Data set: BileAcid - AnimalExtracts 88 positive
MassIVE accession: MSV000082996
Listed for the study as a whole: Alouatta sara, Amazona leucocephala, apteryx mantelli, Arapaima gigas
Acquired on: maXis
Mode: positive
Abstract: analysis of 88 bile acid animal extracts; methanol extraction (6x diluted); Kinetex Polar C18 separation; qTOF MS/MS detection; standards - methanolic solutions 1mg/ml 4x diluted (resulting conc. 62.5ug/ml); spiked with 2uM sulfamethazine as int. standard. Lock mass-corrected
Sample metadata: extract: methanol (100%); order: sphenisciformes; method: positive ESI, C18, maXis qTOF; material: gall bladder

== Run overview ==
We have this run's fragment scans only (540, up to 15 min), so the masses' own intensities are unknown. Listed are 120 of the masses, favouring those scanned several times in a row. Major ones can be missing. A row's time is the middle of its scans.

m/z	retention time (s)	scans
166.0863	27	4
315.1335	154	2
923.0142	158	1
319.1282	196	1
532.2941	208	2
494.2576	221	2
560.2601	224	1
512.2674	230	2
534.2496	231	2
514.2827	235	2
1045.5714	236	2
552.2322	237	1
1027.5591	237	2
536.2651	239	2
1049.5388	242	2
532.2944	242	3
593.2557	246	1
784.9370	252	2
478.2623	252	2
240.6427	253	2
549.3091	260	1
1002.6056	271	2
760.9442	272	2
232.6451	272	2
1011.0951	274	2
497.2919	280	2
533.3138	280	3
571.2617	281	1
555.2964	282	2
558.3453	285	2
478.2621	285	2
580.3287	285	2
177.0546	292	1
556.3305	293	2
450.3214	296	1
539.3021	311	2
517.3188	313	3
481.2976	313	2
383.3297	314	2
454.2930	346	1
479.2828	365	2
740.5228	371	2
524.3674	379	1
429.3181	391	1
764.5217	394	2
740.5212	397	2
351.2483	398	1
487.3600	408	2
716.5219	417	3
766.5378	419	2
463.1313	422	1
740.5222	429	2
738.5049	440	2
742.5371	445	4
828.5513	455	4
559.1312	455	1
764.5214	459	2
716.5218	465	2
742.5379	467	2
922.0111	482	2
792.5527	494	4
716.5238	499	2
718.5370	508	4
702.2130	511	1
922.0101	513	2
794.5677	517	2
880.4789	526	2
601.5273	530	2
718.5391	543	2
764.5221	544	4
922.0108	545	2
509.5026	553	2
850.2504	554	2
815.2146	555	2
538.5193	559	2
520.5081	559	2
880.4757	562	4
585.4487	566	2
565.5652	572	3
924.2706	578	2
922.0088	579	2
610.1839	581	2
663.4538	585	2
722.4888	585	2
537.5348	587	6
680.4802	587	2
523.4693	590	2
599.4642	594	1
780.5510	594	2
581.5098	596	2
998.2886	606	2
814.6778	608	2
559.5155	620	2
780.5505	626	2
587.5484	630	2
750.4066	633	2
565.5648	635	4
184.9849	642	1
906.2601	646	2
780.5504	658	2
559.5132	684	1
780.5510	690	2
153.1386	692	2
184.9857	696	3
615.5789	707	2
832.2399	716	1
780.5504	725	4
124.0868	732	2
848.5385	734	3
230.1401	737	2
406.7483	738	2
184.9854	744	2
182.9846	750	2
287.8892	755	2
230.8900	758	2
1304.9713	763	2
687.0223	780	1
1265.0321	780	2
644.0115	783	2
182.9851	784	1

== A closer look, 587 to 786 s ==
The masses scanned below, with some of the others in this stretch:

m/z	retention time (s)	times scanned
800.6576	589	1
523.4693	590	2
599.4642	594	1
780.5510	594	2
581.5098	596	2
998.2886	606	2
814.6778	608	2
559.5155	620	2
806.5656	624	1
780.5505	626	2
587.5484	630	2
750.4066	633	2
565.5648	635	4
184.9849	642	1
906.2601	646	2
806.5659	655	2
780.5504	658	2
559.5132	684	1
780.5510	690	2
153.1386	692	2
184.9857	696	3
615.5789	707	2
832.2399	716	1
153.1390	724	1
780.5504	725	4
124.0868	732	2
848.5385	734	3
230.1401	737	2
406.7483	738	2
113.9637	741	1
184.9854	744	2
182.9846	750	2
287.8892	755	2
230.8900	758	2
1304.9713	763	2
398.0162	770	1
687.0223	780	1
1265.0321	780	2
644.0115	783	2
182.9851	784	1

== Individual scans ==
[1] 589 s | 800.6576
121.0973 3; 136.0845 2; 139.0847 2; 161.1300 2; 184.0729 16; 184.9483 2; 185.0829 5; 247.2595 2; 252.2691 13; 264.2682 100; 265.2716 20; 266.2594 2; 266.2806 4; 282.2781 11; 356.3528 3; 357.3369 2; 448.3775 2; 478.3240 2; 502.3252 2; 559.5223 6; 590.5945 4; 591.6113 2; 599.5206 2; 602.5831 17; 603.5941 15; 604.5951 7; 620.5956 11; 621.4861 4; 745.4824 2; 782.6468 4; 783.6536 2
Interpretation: C46H90NO9+; most likely C46H89NO9 as [M+H]+. No structure assigned. Confidence 0.96.
Fragment ions:
  252.2691: C17H34N+
  264.2682: C18H34N+
  282.2781: C18H36NO+
  620.5956: C40H78NO3+ (C6H12O6 lost)

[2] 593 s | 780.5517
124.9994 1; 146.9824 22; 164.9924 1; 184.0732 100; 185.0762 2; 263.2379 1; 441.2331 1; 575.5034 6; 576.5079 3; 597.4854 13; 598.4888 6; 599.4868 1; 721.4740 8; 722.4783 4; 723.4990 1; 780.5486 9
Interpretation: Tentative composition C42H80NNaO8P+. Confidence 0.62. Likely class: Glycerophospholipids.
Fragment ions:
  146.9824: C2H5NaO4P+
  575.5034: C37H67O4+
  721.4740: C39H71NaO8P+ (C3H9N lost)
  780.5486: precursor

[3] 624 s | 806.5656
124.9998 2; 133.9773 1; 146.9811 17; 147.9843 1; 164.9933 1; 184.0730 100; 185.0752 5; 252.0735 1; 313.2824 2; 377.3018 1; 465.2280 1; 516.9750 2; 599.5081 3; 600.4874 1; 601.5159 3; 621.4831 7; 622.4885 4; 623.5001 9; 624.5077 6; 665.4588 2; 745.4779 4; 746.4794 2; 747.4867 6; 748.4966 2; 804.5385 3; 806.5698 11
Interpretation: C46H81NO8P+; most likely C46H80NO8P as [M+H]+. No structure assigned. Confidence 0.93. Likely class: Glycerophospholipids.
Fragment ions:
  184.0730: C5H15NO4P+
  621.4831: C34H70O7P+ (C12H11NO lost)
  806.5698: precursor

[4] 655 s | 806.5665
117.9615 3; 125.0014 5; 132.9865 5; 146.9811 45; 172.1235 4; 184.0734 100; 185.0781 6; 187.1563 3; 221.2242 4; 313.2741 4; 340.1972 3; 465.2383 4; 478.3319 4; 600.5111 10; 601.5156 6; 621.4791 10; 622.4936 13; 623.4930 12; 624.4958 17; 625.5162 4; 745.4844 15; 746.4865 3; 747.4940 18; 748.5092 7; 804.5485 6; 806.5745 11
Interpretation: C46H81NO8P+; most likely C46H80NO8P as [M+H]+. No structure assigned. Confidence 0.90.
Fragment ions:
  184.0734: C5H15NO4P+
  313.2741: C19H37O3+
  465.2383: C25H38O6P+
  600.5111: C35H71NO4P+
  601.5156: C39H69O4+
  622.4936: C37H69NO4P+ (C9H12O4 lost)
  747.4940: C43H72O8P+ (C3H9N lost)
  806.5745: precursor

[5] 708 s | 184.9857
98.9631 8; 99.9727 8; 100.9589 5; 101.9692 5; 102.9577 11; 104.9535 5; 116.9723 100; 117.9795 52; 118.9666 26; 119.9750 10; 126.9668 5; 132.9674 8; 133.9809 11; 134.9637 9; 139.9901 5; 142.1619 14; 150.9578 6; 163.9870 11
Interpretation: Likely inorganic or metal-containing ion. Confidence 0.80.

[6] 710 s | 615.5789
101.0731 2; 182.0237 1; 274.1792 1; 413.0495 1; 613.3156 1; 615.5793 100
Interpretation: Composition C38H76N2NaO2+; not identified further. Another ion of the same compound would help confirm this.

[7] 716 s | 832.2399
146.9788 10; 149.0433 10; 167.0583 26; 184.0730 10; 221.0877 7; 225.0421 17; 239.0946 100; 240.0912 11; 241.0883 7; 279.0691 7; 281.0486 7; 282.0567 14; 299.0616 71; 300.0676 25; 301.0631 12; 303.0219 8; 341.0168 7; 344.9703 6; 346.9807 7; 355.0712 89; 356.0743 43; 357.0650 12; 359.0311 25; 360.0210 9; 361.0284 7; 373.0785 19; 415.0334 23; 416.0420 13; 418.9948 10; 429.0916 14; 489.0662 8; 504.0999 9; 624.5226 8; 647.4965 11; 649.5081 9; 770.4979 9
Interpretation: Likely siloxane background ion. Confidence 0.95.

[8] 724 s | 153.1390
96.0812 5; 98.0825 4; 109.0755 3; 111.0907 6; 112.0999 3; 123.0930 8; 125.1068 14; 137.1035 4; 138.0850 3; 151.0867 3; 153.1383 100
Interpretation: Composition C9H17N2+; not identified further. Confidence 1.00. Likely class: Azepanes.
Fragment ions:
  96.0812: C6H10N+ (C3H7N lost)
  109.0755: C6H9N2+ (C3H8 lost)
  111.0907: C6H11N2+ (C3H6 lost)
  125.1068: C7H13N2+ (C2H4 lost)
  153.1383: precursor

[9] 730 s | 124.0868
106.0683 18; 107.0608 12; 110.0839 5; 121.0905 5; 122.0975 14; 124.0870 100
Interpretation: C6H10N3+; most likely C6H9N3 as [M+H]+. No structure assigned.

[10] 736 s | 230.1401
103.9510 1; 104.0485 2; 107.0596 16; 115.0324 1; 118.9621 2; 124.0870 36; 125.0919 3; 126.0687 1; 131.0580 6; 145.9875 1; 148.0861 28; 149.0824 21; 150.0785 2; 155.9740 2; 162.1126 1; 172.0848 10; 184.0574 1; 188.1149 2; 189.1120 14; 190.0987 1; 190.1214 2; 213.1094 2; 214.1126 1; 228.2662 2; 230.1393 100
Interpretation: Tentative composition C12H16N5+. Another ion of the same compound would help confirm this. Confidence 0.67.
Fragment ions:
  104.0485: C7H6N+ (C5H10N4 lost)
  107.0596: C6H7N2+ (C6H9N3 lost)
  124.0870: C6H10N3+ (C6H6N2 lost)
  148.0861: C8H10N3+ (C4H6N2 lost)
  149.0824: C7H9N4+ (C5H7N lost)
  230.1393: precursor

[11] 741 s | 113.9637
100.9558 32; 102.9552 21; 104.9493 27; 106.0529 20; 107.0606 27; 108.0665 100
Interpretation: Likely inorganic or metal-containing ion. This scan alone may not settle the call. Confidence 0.77.

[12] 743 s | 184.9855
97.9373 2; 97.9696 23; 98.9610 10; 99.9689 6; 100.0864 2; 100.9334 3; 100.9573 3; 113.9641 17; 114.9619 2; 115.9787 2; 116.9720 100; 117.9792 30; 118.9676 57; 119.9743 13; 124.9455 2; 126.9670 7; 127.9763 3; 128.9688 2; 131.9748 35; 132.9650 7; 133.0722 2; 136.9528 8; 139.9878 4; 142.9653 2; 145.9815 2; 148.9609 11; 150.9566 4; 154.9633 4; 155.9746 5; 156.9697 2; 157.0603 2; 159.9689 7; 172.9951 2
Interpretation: Likely inorganic or metal-containing ion. Confidence 0.80.

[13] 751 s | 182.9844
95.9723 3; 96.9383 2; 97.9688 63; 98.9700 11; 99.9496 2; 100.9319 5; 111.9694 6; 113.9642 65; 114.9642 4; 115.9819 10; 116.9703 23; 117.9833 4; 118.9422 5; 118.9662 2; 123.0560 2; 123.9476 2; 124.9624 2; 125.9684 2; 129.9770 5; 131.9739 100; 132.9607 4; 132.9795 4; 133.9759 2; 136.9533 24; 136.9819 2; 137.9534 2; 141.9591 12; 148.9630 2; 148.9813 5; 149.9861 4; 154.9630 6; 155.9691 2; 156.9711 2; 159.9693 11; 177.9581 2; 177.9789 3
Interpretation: Likely inorganic or metal-containing ion. Confidence 0.80.

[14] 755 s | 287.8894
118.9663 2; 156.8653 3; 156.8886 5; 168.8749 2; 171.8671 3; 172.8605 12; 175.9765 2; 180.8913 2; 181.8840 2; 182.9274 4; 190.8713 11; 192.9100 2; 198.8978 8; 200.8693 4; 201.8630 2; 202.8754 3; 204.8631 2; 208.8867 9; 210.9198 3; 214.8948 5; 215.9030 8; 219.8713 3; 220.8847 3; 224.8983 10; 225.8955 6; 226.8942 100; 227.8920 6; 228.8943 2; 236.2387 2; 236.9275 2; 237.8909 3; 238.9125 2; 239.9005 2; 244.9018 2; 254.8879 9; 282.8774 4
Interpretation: Likely inorganic or metal-containing ion. Confidence 0.80.

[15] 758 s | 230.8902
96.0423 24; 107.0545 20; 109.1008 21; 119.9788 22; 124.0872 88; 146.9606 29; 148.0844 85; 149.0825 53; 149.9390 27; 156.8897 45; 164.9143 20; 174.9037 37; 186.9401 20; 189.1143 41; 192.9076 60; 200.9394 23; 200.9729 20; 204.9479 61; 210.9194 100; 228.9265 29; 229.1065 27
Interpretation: Likely inorganic or metal-containing ion. This scan alone may not settle the call. Confidence 0.77.

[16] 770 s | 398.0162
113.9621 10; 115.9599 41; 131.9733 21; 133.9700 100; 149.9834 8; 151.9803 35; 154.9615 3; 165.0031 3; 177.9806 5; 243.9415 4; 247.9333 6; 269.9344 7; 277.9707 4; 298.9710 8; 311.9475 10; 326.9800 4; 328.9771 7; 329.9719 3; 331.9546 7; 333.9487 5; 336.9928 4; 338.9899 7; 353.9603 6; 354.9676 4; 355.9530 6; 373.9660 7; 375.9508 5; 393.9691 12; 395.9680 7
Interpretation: Likely inorganic or metal-containing ion. Confidence 0.80.

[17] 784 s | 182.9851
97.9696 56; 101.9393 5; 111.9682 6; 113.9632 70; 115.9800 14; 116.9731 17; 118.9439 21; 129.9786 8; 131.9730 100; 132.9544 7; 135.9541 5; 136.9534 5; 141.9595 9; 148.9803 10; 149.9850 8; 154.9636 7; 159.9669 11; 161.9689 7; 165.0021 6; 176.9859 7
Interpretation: Likely inorganic or metal-containing ion. Confidence 0.80.

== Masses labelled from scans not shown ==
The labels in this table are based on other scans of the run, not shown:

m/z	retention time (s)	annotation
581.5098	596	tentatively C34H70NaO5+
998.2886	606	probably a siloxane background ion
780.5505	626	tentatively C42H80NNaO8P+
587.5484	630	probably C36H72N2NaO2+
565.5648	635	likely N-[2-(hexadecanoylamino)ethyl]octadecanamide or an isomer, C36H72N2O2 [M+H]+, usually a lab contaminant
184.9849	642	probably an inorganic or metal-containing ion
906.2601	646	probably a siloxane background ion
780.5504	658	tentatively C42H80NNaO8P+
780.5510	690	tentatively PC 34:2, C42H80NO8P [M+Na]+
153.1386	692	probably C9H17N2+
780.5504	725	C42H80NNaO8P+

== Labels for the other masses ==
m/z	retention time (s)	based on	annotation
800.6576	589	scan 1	probably C46H89NO9 [M+H]+
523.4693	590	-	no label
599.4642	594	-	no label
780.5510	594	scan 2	tentatively C42H80NNaO8P+
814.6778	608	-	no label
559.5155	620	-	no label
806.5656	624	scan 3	probably C46H80NO8P [M+H]+
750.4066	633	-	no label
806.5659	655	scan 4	probably C46H80NO8P [M+H]+
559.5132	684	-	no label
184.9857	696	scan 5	probably an inorganic or metal-containing ion
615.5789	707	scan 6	probably C38H76N2NaO2+
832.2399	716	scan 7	probably a siloxane background ion
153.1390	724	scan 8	C9H17N2+
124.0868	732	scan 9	probably C6H9N3 [M+H]+
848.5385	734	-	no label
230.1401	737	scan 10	tentatively C12H16N5+
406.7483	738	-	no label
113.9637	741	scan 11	probably an inorganic or metal-containing ion
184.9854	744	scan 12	probably an inorganic or metal-containing ion
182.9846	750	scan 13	probably an inorganic or metal-containing ion
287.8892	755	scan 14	probably an inorganic or metal-containing ion
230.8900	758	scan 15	probably an inorganic or metal-containing ion
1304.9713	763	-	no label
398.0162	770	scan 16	probably an inorganic or metal-containing ion
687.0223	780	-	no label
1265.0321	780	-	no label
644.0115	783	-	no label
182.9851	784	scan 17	probably an inorganic or metal-containing ion